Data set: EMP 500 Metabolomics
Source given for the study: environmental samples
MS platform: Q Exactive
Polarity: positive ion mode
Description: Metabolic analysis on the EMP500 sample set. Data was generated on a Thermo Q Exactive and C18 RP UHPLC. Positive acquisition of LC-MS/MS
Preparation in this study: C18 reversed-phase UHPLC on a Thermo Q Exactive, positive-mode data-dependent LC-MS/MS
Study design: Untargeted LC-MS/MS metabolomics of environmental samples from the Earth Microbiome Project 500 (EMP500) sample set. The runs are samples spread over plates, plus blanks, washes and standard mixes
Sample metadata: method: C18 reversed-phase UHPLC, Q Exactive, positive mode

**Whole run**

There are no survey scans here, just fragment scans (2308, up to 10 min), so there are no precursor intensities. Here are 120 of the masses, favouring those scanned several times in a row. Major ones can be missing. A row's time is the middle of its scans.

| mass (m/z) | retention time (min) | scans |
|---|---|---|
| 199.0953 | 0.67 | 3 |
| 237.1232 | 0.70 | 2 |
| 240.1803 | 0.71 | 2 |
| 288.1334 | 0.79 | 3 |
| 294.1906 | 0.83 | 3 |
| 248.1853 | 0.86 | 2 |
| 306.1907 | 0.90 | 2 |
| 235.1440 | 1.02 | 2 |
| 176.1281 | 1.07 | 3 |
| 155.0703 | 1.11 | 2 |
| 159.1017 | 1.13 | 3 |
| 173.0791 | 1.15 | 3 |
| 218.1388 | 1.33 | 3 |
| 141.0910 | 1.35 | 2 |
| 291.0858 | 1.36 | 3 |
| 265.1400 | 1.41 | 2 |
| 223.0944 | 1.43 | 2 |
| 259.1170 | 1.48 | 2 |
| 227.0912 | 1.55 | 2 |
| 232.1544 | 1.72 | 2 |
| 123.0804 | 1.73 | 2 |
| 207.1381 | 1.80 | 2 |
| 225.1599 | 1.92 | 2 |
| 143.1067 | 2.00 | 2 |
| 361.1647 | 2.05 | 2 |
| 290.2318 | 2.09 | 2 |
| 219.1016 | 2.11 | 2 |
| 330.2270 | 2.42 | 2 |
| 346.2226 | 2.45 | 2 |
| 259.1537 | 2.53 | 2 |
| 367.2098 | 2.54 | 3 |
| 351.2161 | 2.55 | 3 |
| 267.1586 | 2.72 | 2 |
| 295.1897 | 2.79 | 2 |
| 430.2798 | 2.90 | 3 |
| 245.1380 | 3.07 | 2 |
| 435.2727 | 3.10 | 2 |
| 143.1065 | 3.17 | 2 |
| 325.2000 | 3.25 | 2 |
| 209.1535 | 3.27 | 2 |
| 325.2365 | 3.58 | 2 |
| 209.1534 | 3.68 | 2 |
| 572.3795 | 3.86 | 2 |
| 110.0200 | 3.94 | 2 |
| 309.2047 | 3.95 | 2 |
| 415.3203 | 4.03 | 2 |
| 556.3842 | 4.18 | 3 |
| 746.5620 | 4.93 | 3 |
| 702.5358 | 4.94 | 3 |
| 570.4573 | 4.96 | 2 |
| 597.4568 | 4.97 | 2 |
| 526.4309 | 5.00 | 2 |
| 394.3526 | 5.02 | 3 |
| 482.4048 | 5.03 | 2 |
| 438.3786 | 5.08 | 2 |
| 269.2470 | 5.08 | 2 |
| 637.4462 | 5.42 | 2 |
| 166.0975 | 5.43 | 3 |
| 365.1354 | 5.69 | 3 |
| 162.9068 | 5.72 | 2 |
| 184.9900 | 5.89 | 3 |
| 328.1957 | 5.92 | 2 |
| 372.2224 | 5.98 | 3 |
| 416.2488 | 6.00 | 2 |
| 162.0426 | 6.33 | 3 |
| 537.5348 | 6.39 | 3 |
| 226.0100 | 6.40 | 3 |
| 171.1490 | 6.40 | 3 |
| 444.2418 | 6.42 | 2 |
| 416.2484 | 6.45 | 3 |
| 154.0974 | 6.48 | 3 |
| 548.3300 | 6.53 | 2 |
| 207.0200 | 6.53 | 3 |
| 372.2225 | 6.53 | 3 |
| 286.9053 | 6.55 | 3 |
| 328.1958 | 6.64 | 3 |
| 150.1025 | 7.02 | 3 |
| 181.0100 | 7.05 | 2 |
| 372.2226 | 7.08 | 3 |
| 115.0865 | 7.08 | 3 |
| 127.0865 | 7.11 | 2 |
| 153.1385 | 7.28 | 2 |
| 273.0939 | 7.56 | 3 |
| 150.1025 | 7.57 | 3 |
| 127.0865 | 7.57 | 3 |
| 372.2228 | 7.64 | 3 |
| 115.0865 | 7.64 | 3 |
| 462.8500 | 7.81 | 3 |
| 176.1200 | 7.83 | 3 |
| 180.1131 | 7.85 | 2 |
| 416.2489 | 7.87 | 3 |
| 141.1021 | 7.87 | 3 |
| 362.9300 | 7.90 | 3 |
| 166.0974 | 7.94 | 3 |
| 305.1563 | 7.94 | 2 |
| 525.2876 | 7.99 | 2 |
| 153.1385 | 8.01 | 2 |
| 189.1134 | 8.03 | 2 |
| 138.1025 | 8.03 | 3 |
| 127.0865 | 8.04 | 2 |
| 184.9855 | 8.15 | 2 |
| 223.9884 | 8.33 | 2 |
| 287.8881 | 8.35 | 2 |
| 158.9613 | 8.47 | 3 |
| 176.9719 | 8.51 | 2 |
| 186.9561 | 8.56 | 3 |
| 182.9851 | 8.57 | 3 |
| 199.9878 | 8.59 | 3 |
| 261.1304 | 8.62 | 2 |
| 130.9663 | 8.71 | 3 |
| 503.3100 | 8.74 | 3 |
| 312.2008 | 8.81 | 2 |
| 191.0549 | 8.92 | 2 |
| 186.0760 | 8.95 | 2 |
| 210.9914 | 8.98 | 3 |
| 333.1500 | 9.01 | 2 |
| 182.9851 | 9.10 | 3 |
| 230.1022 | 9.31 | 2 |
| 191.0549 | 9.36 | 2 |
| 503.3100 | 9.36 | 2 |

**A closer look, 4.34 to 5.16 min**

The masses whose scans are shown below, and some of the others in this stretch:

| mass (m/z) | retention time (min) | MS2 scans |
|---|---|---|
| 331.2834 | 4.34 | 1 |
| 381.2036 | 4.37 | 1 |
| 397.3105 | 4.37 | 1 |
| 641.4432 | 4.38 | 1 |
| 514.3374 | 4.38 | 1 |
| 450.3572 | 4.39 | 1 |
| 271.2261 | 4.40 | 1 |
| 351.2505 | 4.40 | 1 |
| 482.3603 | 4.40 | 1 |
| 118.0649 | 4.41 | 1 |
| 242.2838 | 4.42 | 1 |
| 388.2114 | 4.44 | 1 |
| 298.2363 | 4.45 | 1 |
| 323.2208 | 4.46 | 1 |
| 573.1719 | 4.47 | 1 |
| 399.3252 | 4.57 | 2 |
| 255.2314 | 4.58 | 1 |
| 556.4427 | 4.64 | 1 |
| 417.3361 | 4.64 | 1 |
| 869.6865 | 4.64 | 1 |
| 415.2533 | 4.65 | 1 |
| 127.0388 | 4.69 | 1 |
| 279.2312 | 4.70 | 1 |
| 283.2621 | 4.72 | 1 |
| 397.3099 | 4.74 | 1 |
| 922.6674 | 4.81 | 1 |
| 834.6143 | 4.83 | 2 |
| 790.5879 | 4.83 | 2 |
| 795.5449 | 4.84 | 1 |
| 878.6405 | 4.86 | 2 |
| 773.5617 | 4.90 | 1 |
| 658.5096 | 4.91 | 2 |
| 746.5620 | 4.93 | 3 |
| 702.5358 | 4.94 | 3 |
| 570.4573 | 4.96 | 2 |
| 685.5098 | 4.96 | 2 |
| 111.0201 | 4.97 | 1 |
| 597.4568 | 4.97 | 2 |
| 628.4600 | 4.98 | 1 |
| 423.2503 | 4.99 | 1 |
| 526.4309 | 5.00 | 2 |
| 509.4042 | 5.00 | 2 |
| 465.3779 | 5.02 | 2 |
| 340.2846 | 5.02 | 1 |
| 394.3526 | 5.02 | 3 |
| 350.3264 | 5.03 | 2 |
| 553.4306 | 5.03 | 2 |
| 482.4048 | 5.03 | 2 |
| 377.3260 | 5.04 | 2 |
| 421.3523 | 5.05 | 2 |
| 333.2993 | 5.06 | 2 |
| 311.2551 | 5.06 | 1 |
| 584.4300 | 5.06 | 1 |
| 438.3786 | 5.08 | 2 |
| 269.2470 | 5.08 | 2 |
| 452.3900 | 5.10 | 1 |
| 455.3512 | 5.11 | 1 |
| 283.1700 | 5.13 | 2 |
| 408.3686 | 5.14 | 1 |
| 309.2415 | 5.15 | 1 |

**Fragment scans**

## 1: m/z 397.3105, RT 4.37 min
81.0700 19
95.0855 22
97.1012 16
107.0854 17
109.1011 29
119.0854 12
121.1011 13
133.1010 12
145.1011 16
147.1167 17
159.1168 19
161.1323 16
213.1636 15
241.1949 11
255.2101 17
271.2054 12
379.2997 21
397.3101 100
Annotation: Composition C27H41O2+; not identified further. Likely class: Steroids and steroid derivatives. May be an in-source fragment.
Peak formulas, by exact mass:
81.0700 C6H9+
95.0855 C7H11+
97.1012 C7H13+
107.0854 C8H11+
109.1011 C8H13+
119.0854 C9H11+
121.1011 C9H13+
133.1010 C10H13+
145.1011 C11H13+
147.1167 C11H15+
159.1168 C12H15+
161.1323 C12H17+
213.1636 C16H21+
241.1949 C18H25+
255.2101 C19H27+
271.2054 C19H27O+
379.2997 C27H39O+ (loss of H2O)
397.3101 precursor

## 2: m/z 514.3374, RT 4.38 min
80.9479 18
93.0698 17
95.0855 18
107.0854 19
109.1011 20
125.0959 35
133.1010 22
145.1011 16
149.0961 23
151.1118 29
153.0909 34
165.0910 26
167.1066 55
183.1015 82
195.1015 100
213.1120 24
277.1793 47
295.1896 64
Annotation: Ion C27H48NO8+, likely [M+NH4]+ of C27H44O8; structure open.
Peak formulas, by exact mass:
93.0698 C7H9+
95.0855 C7H11+
107.0854 C8H11+
109.1011 C8H13+
125.0959 C8H13O+
133.1010 C10H13+
145.1011 C11H13+
149.0961 C10H13O+
151.1118 C10H15O+
153.0909 C9H13O2+
165.0910 C10H13O2+
167.1066 C10H15O2+
183.1015 C10H15O3+
195.1015 C11H15O3+
213.1120 C11H17O4+
277.1793 C17H25O3+
295.1896 C17H27O4+

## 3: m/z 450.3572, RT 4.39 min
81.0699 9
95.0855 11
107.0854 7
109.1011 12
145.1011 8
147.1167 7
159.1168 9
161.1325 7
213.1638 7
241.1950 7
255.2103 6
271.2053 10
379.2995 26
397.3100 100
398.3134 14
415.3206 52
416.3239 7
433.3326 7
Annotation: Ion C27H48NO4+, likely [M+NH4]+ of C27H44O4; structure open.
Peak formulas, by exact mass:
81.0699 C6H9+
95.0855 C7H11+
107.0854 C8H11+
109.1011 C8H13+
145.1011 C11H13+
147.1167 C11H15+
159.1168 C12H15+
161.1325 C12H17+
213.1638 C16H21+
241.1950 C18H25+
379.2995 C27H39O+
397.3100 C27H41O2+ (loss of 2 H2O + NH3)
415.3206 C27H43O3+ (loss of H2O + NH3)
433.3326 C27H45O4+ (loss of NH3)
Candidates for C27H44O4 [M+NH4]+, with the chance of each:
3beta,7alpha-Dihydroxy-5-cholestenoate, CC(CCCC(C)C1CCC2C3C(O)C=C4CC(O)CCC4(C)C3CCC12C)C(=O)O (0.17)
CC(CCCC(C)C1CCC2C3=CCC4CC(O)CCC4(C)C3CC(O)C21C)C(=O)O (in silico) (0.03)
something else (0.80)

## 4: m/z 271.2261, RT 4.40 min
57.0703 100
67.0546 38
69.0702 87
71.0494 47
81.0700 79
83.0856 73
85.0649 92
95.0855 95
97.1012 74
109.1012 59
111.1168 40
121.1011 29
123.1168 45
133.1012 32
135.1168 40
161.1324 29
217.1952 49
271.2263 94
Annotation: Level 3: related to FA 18:2;O, with -C2H2 (-26.0157 Da). Ion C16H31O3+, neutral C16H30O3. Most simply C2H2 fewer, position undetermined. Treat the relationship as a lead only.
Peak formulas, by exact mass:
57.0703 C4H9+
67.0546 C5H7+
69.0702 C5H9+
71.0494 C4H7O+
81.0700 C6H9+
83.0856 C6H11+
85.0649 C5H9O+
95.0855 C7H11+
97.1012 C7H13+
109.1012 C8H13+
111.1168 C8H15+
121.1011 C9H13+
123.1168 C9H15+
133.1012 C10H13+
135.1168 C10H15+
217.1952 C16H25+ (loss of 3 H2O)
271.2263 precursor

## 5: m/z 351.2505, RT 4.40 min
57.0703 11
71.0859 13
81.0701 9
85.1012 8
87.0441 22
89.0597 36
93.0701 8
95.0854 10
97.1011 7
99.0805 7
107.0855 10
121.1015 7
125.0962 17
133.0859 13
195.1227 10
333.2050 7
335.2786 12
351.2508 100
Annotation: Composition C19H36NaO4+; not identified further. This ion alone may not settle the call.
Peak formulas, by exact mass:
57.0703 C4H9+
71.0859 C5H11+
81.0701 C6H9+
85.1012 C6H13+
87.0441 C4H7O2+
93.0701 C7H9+
95.0854 C7H11+
97.1011 C7H13+
99.0805 C6H11O+
107.0855 C8H11+
121.1015 C9H13+
125.0962 C8H13O+
351.2508 precursor

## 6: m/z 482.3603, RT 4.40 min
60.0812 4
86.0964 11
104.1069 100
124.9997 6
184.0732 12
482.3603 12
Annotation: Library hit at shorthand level: LPC O-16:0 | C24H52NO6P | [M+H]+. Class: ether lysophosphatidylcholine.
Peak formulas, by exact mass:
60.0812 C3H10N+
86.0964 C5H12N+
104.1069 C5H14NO+
124.9997 C2H6O4P+
184.0732 C5H15NO4P+
482.3603 precursor

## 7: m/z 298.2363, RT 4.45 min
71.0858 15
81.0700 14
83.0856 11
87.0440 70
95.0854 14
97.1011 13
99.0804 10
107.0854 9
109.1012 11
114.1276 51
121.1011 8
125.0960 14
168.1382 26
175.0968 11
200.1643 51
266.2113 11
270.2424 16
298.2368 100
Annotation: Tentative composition C17H32NO3+. This scan alone may not settle the call.
Peak formulas, by exact mass:
71.0858 C5H11+
81.0700 C6H9+
83.0856 C6H11+
87.0440 C4H7O2+
95.0854 C7H11+
97.1011 C7H13+
99.0804 C6H11O+
107.0854 C8H11+
109.1012 C8H13+
114.1276 C7H16N+
121.1011 C9H13+
125.0960 C8H13O+
168.1382 C10H18NO+
200.1643 C11H22NO2+ (loss of C6H10O)
266.2113 C16H28NO2+ (loss of CH4O)
270.2424 C16H32NO2+ (loss of CO)
298.2368 precursor

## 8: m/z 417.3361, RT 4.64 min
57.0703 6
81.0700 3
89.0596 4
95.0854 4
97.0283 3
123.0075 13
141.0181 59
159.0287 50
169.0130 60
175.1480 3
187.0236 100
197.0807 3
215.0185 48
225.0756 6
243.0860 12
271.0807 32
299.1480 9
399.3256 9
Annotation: Tentative composition C27H45O3+. Much of the strong signal is not assigned to this ion.

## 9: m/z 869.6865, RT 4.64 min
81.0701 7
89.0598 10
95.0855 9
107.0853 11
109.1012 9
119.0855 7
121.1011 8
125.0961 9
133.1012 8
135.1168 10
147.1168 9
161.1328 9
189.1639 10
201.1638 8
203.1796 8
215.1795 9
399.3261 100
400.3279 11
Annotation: Tentative composition C54H93O8+.
Peak formulas, by exact mass:
81.0701 C6H9+
95.0855 C7H11+
107.0853 C8H11+
109.1012 C8H13+
119.0855 C9H11+
121.1011 C9H13+
125.0961 C8H13O+
133.1012 C10H13+
135.1168 C10H15+
147.1168 C11H15+
161.1328 C12H17+
189.1639 C14H21+
201.1638 C15H21+
203.1796 C15H23+
215.1795 C16H23+
399.3261 C27H43O2+

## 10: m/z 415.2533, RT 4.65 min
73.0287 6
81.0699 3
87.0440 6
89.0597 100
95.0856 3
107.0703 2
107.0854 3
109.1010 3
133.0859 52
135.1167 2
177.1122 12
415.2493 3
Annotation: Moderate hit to Nonaethylene glycol, OCCOCCOCCOCCOCCOCCOCCOCCOCCO; C18H38O10 as [M+H]+. The formula is firmer than the structure.
Peak formulas, by exact mass:
87.0440 C4H7O2+
89.0597 C4H9O2+
107.0703 C4H11O3+
133.0859 C6H13O3+
177.1122 C8H17O4+
415.2493 precursor

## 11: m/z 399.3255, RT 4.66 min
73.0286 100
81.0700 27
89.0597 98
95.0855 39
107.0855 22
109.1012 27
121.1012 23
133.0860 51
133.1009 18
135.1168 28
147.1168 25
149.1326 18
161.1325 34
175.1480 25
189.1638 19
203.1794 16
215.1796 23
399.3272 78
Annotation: [M+H-H2O]+ of C27H44O3; a weak lead is 3-hydroxy-5-cholestenoic acid, CC(CCCC(C)C1CCC2C3CC=C4CC(O)CCC4(C)C3CCC12C)C(=O)O or something close to it. Likely class: Steroids and steroid derivatives.
Peak formulas, by exact mass:
73.0286 C3H5O2+
81.0700 C6H9+
95.0855 C7H11+
107.0855 C8H11+
109.1012 C8H13+
121.1012 C9H13+
133.1009 C10H13+
135.1168 C10H15+
147.1168 C11H15+
149.1326 C11H17+
161.1325 C12H17+
175.1480 C13H19+
189.1638 C14H21+
203.1794 C15H23+
215.1796 C16H23+
399.3272 precursor
Candidates, with the chance of each:
3-hydroxy-5-cholestenoic acid, CC(CCCC(C)C1CCC2C3CC=C4CC(O)CCC4(C)C3CCC12C)C(=O)O as [M+H-H2O]+ (0.12)
3beta,12alpha-Dihydroxy-5beta-cholestan-26-oic acid, CC(CCCC(C)C1CCC2C3CCC4CC(O)CCC4(C)C3CC(O)C12C)C(=O)O as [M+H-2H2O]+ (0.04)
3beta,7beta-Dihydroxy-5beta-cholestan-26-oic acid, CC(CCCC(C)C1CCC2C3C(O)CC4CC(O)CCC4(C)C3CCC12C)C(=O)O as [M+H-2H2O]+ (0.03)
something else (0.81)

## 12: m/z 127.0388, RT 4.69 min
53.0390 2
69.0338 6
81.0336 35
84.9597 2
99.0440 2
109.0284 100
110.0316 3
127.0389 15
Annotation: Composition C6H7O3+; not identified further.
Peak formulas, by exact mass:
69.0338 C4H5O+ (loss of C2H2O2)
81.0336 C5H5O+ (loss of CH2O2)
109.0284 C6H5O2+ (loss of H2O)
127.0389 precursor

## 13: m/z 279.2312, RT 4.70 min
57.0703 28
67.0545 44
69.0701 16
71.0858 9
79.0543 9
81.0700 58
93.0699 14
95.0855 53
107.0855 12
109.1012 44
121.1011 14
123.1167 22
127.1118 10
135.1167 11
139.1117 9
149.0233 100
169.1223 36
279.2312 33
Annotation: Composition C18H31O2+; not identified further. Likely class: Fatty Acyls.
Peak formulas, by exact mass:
57.0703 C4H9+
67.0545 C5H7+
69.0701 C5H9+
71.0858 C5H11+
79.0543 C6H7+
81.0700 C6H9+
93.0699 C7H9+
95.0855 C7H11+
107.0855 C8H11+
109.1012 C8H13+
121.1011 C9H13+
123.1167 C9H15+
127.1118 C8H15O+
135.1167 C10H15+
139.1117 C9H15O+
169.1223 C10H17O2+
279.2312 precursor

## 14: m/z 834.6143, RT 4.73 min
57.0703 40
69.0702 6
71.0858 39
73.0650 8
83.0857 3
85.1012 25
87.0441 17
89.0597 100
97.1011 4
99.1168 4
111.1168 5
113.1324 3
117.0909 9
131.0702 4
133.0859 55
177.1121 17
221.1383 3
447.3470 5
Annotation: Ion C41H88NO15+, likely [M+NH4]+ of C41H84O15; structure open.
Peak formulas, by exact mass:
57.0703 C4H9+
69.0702 C5H9+
71.0858 C5H11+
73.0650 C4H9O+
85.1012 C6H13+
87.0441 C4H7O2+
89.0597 C4H9O2+
111.1168 C8H15+
117.0909 C6H13O2+
133.0859 C6H13O3+
177.1121 C8H17O4+
447.3470 C28H47O4+
Candidates for C41H84O15 [M+NH4]+, with the chance of each:
CCCCCCCCCCCCCOCCOCCOCCOCCOCCOCCOCCOCCOCCOCCOCCOCCOCCOCCO (0.28)
CC(C)CCCCCCCCCCOCCOCCOCCOCCOCCOCCOCCOCCOCCOCCOCCOCCOCCOCCO (0.06)
something else (0.66)

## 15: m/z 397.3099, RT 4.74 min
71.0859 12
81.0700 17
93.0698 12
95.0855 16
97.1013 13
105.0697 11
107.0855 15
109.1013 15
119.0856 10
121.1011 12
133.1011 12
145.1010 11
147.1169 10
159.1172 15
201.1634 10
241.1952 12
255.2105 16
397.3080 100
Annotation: Composition C27H41O2+; not identified further.
Peak formulas, by exact mass:
71.0859 C5H11+
81.0700 C6H9+
93.0698 C7H9+
95.0855 C7H11+
97.1013 C7H13+
105.0697 C8H9+
107.0855 C8H11+
109.1013 C8H13+
119.0856 C9H11+
121.1011 C9H13+
133.1011 C10H13+
145.1010 C11H13+
147.1169 C11H15+
159.1172 C12H15+
201.1634 C15H21+
241.1952 C18H25+
255.2105 C19H27+
397.3080 precursor

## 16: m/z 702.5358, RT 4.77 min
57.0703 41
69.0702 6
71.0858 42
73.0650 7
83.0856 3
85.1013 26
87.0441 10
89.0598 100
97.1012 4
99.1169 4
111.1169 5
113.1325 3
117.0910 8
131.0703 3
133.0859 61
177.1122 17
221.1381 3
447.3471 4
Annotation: Ion C35H76NO12+, likely [M+NH4]+ of C35H72O12; structure open.
Peak formulas, by exact mass:
57.0703 C4H9+
69.0702 C5H9+
71.0858 C5H11+
73.0650 C4H9O+
85.1013 C6H13+
87.0441 C4H7O2+
89.0598 C4H9O2+
111.1169 C8H15+
117.0910 C6H13O2+
133.0859 C6H13O3+
177.1122 C8H17O4+

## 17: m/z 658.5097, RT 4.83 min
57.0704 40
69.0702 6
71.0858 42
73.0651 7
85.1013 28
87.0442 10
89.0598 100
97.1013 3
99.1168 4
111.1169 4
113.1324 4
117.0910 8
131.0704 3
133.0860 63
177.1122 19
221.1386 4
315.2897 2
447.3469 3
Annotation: [M+NH4]+ of C33H68O11; a weak lead is C13-Alcohol-10-ethoxylate, CCCCCCCCCCCCCOCCOCCOCCOCCOCCOCCOCCOCCOCCOCCO or something close to it. Likely class: Organooxygen compounds.
Peak formulas, by exact mass:
57.0704 C4H9+
69.0702 C5H9+
71.0858 C5H11+
73.0651 C4H9O+
85.1013 C6H13+
87.0442 C4H7O2+
89.0598 C4H9O2+
99.1168 C7H15+
111.1169 C8H15+
117.0910 C6H13O2+
133.0860 C6H13O3+
177.1122 C8H17O4+
Candidates for C33H68O11 [M+NH4]+, with the chance of each:
C13-Alcohol-10-ethoxylate, CCCCCCCCCCCCCOCCOCCOCCOCCOCCOCCOCCOCCOCCOCCO (0.38)
CC(C)CCCCCCCCCCOCCOCCOCCOCCOCCOCCOCCOCCOCCOCCO (0.04)
something else (0.58)

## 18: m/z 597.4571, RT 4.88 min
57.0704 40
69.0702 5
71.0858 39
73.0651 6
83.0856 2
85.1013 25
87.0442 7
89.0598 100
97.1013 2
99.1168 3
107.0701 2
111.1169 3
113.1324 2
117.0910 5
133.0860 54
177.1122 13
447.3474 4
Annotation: Ion C31H65O10+, likely [M+H]+ of C31H64O10; structure open. Likely class: Organooxygen compounds.
Peak formulas, by exact mass:
57.0704 C4H9+
69.0702 C5H9+
71.0858 C5H11+
73.0651 C4H9O+
85.1013 C6H13+
87.0442 C4H7O2+
89.0598 C4H9O2+
117.0910 C6H13O2+
133.0860 C6H13O3+
177.1122 C8H17O4+
Candidates for C31H64O10 [M+H]+, with the chance of each:
CCCCCCCCCCCCCOCCOCCOCCOCCOCCOCCOCCOCCOCCO (0.29)
CC(C)CCCCCCCCCCOCCOCCOCCOCCOCCOCCOCCOCCOCCO (0.06)
CCCCCCCCCCC(C)COCCOCCOCCOCCOCCOCCOCCOCCOCCO (0.03)
something else (0.62)

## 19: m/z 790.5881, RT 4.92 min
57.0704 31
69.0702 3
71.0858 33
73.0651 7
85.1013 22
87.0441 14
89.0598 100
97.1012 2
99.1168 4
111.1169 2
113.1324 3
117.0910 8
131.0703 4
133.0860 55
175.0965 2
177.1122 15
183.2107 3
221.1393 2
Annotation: Ion C39H84NO14+, likely [M+NH4]+ of C39H80O14; structure open. Likely class: Organooxygen compounds.
Peak formulas, by exact mass:
57.0704 C4H9+
71.0858 C5H11+
73.0651 C4H9O+
85.1013 C6H13+
87.0441 C4H7O2+
89.0598 C4H9O2+
99.1168 C7H15+
117.0910 C6H13O2+
133.0860 C6H13O3+
177.1122 C8H17O4+
Candidates for C39H80O14 [M+NH4]+, with the chance of each:
CCCCCCCCCCCCCOCCOCCOCCOCCOCCOCCOCCOCCOCCOCCOCCOCCOCCO (0.26)
CC(C)CCCCCCCCCCOCCOCCOCCOCCOCCOCCOCCOCCOCCOCCOCCOCCOCCO (0.05)
something else (0.69)

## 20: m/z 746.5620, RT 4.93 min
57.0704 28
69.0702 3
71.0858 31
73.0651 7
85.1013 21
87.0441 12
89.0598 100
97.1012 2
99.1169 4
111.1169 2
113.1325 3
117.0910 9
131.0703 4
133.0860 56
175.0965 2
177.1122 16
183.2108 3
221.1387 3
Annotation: Ion C37H80NO13+, likely [M+NH4]+ of C37H76O13; structure open. Likely class: Organooxygen compounds.
Peak formulas, by exact mass:
57.0704 C4H9+
71.0858 C5H11+
73.0651 C4H9O+
85.1013 C6H13+
87.0441 C4H7O2+
89.0598 C4H9O2+
117.0910 C6H13O2+
133.0860 C6H13O3+
177.1122 C8H17O4+

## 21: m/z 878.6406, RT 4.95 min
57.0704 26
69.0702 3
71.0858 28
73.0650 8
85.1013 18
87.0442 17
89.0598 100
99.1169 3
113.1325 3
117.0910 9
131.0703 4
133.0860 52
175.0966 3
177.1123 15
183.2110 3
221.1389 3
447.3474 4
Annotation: [M+NH4]+ of C43H88O16; a weak lead is CCCCCCCCCCCCCOCCOCCOCCOCCOCCOCCOCCOCCOCCOCCOCCOCCOCCOCCOCCO or something close to it. Likely class: Organooxygen compounds.
Peak formulas, by exact mass:
57.0704 C4H9+
71.0858 C5H11+
73.0650 C4H9O+
85.1013 C6H13+
87.0442 C4H7O2+
89.0598 C4H9O2+
117.0910 C6H13O2+
131.0703 C6H11O3+
133.0860 C6H13O3+
177.1123 C8H17O4+
Candidates for C43H88O16 [M+NH4]+, with the chance of each:
CCCCCCCCCCCCCOCCOCCOCCOCCOCCOCCOCCOCCOCCOCCOCCOCCOCCOCCOCCO (0.28)
CC(C)CCCCCCCCCCOCCOCCOCCOCCOCCOCCOCCOCCOCCOCCOCCOCCOCCOCCOCCO (0.07)
something else (0.65)

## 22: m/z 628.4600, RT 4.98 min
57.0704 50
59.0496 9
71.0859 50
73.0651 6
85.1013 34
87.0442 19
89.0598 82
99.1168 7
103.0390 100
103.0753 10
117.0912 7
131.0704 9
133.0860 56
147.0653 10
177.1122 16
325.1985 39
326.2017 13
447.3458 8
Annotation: [M+NH4]+ of C31H62O11; a weak lead is CCCCCCCCCCCCCOCCOCCOCCOCCOCCOCCOCCOCCOCC(=O)O or something close to it. Likely class: Carboxylic acids and derivatives.
Peak formulas, by exact mass:
57.0704 C4H9+
59.0496 C3H7O+
71.0859 C5H11+
73.0651 C4H9O+
85.1013 C6H13+
87.0442 C4H7O2+
89.0598 C4H9O2+
99.1168 C7H15+
103.0390 C4H7O3+
103.0753 C5H11O2+
117.0912 C6H13O2+
131.0704 C6H11O3+
133.0860 C6H13O3+
147.0653 C6H11O4+
177.1122 C8H17O4+

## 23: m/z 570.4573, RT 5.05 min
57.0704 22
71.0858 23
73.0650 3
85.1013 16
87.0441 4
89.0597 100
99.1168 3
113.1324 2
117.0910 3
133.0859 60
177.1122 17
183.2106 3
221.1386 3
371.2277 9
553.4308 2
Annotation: [M+NH4]+ of C29H60O9; a weak lead is CCCCCCCCCCCCCOCCOCCOCCOCCOCCOCCOCCOCCO or something close to it. Likely class: Organooxygen compounds.
Peak formulas, by exact mass:
57.0704 C4H9+
71.0858 C5H11+
85.1013 C6H13+
87.0441 C4H7O2+
89.0597 C4H9O2+
133.0859 C6H13O3+
177.1122 C8H17O4+
371.2277 C16H35O9+
Candidates for C29H60O9 [M+NH4]+, with the chance of each:
CCCCCCCCCCCCCOCCOCCOCCOCCOCCOCCOCCOCCO (0.41)
CC(C)CCCCCCCCCCOCCOCCOCCOCCOCCOCCOCCOCCO (0.10)
something else (0.49)

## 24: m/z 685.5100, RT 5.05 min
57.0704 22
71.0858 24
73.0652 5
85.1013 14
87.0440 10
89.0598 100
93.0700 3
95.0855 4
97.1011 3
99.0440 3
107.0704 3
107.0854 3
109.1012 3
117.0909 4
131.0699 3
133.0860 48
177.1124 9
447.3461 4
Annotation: This mass peaks at the same time as that of scan 16, and together they fit one molecule, C35H72O12, as [M+NH4]+ there and [M+H]+ here. So this ion is probably C35H73O12+.
Peak formulas, by exact mass:
57.0704 C4H9+
71.0858 C5H11+
73.0652 C4H9O+
85.1013 C6H13+
87.0440 C4H7O2+
89.0598 C4H9O2+
133.0860 C6H13O3+
177.1124 C8H17O4+

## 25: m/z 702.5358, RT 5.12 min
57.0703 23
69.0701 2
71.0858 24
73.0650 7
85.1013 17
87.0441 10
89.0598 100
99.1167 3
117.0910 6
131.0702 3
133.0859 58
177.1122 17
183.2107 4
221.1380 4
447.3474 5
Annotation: Ion C35H76NO12+, likely [M+NH4]+ of C35H72O12; structure open. Likely class: Organooxygen compounds.
Peak formulas, by exact mass:
57.0703 C4H9+
71.0858 C5H11+
73.0650 C4H9O+
85.1013 C6H13+
87.0441 C4H7O2+
89.0598 C4H9O2+
117.0910 C6H13O2+
133.0859 C6H13O3+
177.1122 C8H17O4+
183.2107 C13H27+

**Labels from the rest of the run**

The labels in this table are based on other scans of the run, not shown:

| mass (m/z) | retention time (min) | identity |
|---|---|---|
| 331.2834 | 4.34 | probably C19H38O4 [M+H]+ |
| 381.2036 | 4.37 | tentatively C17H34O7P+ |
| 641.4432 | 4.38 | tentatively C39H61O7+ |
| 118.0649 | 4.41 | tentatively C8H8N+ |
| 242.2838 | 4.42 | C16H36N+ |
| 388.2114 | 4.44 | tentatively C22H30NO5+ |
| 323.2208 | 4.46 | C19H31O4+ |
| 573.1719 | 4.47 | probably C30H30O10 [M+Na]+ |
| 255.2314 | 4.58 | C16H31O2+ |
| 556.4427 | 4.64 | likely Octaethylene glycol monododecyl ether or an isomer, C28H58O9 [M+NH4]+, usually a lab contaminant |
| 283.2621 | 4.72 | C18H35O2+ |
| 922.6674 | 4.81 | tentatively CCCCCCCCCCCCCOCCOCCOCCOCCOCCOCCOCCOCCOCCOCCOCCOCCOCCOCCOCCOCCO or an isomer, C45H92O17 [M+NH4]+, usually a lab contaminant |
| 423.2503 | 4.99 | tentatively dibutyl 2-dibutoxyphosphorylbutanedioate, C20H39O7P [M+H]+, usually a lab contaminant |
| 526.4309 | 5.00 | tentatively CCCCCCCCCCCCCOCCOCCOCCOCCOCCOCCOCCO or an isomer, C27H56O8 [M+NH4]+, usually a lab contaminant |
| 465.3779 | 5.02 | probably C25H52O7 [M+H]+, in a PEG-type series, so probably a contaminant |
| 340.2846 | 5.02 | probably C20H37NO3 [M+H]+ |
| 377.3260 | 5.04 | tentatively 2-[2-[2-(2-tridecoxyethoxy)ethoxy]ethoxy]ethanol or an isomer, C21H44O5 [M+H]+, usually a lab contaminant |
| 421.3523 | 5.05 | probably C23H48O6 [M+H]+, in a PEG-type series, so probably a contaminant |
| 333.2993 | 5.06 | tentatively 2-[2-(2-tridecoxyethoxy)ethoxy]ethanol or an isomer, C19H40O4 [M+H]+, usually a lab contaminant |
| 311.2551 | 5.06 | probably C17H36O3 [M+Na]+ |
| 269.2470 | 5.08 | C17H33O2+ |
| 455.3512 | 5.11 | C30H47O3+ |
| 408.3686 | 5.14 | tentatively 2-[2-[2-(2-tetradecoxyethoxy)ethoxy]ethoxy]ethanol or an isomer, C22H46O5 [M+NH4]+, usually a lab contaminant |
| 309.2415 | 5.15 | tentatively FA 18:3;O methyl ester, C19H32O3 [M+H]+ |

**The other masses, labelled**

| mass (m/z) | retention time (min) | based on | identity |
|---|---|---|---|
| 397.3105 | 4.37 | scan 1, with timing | probably [M+H-2H2O]+ of the molecule that gives 450.3572 (C27H44O4) |
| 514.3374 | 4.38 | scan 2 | probably C27H44O8 [M+NH4]+ |
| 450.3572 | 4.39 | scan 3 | probably C27H44O4 [M+NH4]+ |
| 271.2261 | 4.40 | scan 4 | C16H31O3+ |
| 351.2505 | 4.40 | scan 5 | probably C19H36NaO4+ |
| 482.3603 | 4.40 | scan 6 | putatively LPC O-16:0, C24H52NO6P [M+H]+ |
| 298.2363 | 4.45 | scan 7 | tentatively C17H32NO3+ |
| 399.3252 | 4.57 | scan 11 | tentatively 3-hydroxy-5-cholestenoic acid or an isomer, C27H44O3 [M+H-H2O]+ |
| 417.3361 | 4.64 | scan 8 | tentatively C27H45O3+ (the spectrum may be mixed) |
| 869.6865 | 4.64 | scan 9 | tentatively C54H93O8+ |
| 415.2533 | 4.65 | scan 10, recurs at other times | tentatively Nonaethylene glycol or an isomer, C18H38O10 [M+H]+, usually a lab contaminant (perhaps background, or a peak's tail) |
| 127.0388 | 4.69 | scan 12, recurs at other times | C6H7O3+ (perhaps background, or a peak's tail) |
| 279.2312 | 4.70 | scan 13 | C18H31O2+ |
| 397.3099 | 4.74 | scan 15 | C27H41O2+ |
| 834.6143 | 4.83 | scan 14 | probably C41H84O15 [M+NH4]+, in a PEG-type series, so probably a contaminant |
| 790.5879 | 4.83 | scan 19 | probably C39H80O14 [M+NH4]+, in a PEG-type series, so probably a contaminant |
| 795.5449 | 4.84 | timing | probably [M+Na]+ of the molecule that gives 790.5879 (C39H80O14), in a PEG-type series, so probably a contaminant |
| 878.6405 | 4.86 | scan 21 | tentatively CCCCCCCCCCCCCOCCOCCOCCOCCOCCOCCOCCOCCOCCOCCOCCOCCOCCOCCOCCO or an isomer, C43H88O16 [M+NH4]+, usually a lab contaminant |
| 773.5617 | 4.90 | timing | probably [M+H]+ of the molecule that gives 790.5879 (C39H80O14), in a PEG-type series, so probably a contaminant |
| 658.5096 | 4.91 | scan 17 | tentatively C13-Alcohol-10-ethoxylate or an isomer, C33H68O11 [M+NH4]+, usually a lab contaminant |
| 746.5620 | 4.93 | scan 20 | probably C37H76O13 [M+NH4]+, in a PEG-type series, so probably a contaminant |
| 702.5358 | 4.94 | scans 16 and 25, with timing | probably [M+NH4]+ of the molecule that gives 685.5098 (C35H72O12) |
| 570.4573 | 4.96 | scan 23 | tentatively CCCCCCCCCCCCCOCCOCCOCCOCCOCCOCCOCCOCCO or an isomer, C29H60O9 [M+NH4]+, usually a lab contaminant |
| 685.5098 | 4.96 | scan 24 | probably C35H72O12 [M+H]+ |
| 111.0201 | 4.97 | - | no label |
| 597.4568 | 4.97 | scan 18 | probably C31H64O10 [M+H]+, in a PEG-type series, so probably a contaminant |
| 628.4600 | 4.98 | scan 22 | tentatively CCCCCCCCCCCCCOCCOCCOCCOCCOCCOCCOCCOCCOCC(=O)O or an isomer, C31H62O11 [M+NH4]+, usually a lab contaminant |
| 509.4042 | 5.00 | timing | probably [M+H]+ of the molecule that gives 526.4309 (tentatively CCCCCCCCCCCCCOCCOCCOCCOCCOCCOCCOCCO or an isomer), usually a lab contaminant |
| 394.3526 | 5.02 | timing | probably [M+NH4]+ of the molecule that gives 377.3260 (C21H44O5), usually a lab contaminant |
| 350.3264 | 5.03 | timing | probably [M+NH4]+ of the molecule that gives 333.2993 (tentatively 2-[2-(2-tridecoxyethoxy)ethoxy]ethanol or an isomer), usually a lab contaminant |
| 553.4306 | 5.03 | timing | probably [M+H]+ of the molecule that gives 570.4573 (tentatively CCCCCCCCCCCCCOCCOCCOCCOCCOCCOCCOCCOCCO or an isomer), usually a lab contaminant |
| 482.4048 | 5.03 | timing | probably [M+NH4]+ of the molecule that gives 465.3779 (C25H52O7), in a PEG-type series, so probably a contaminant |
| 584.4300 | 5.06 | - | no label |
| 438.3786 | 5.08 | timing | probably [M+NH4]+ of the molecule that gives 421.3523 (C23H48O6), in a PEG-type series, so probably a contaminant |
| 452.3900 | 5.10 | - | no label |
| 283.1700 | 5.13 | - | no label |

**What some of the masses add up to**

- At 4.39 min, 2 masses probably come from one molecule, C27H44O4: 450.3572 [M+NH4]+ and 397.3105 [M+H-2H2O]+.
- At 4.83 min, 3 masses probably come from one molecule, C39H80O14, in a PEG-type series, so probably a contaminant: 790.5879 [M+NH4]+, 773.5617 [M+H]+ and 795.5449 [M+Na]+.
- At 4.96 min, 2 masses probably come from one molecule, tentatively CCCCCCCCCCCCCOCCOCCOCCOCCOCCOCCOCCOCCO or an isomer (C29H60O9), usually a lab contaminant: 570.4573 [M+NH4]+ and 553.4306 [M+H]+.
- At 4.96 min, 2 masses probably come from one molecule, C35H72O12: 685.5098 [M+H]+ and 702.5358 [M+NH4]+.
- At 5.00 min, 2 masses probably come from one molecule, tentatively CCCCCCCCCCCCCOCCOCCOCCOCCOCCOCCOCCO or an isomer (C27H56O8), usually a lab contaminant: 526.4309 [M+NH4]+ and 509.4042 [M+H]+.
- At 5.02 min, 2 masses probably come from one molecule, C25H52O7, in a PEG-type series, so probably a contaminant: 465.3779 [M+H]+ and 482.4048 [M+NH4]+.
- At 5.04 min, 2 masses probably come from one molecule, tentatively 2-[2-[2-(2-tridecoxyethoxy)ethoxy]ethoxy]ethanol or an isomer (C21H44O5), usually a lab contaminant: 377.3260 [M+H]+ and 394.3526 [M+NH4]+.
- At 5.05 min, 2 masses probably come from one molecule, C23H48O6, in a PEG-type series, so probably a contaminant: 421.3523 [M+H]+ and 438.3786 [M+NH4]+.
- At 5.06 min, 2 masses probably come from one molecule, tentatively 2-[2-(2-tridecoxyethoxy)ethoxy]ethanol or an isomer (C19H40O4), usually a lab contaminant: 333.2993 [M+H]+ and 350.3264 [M+NH4]+.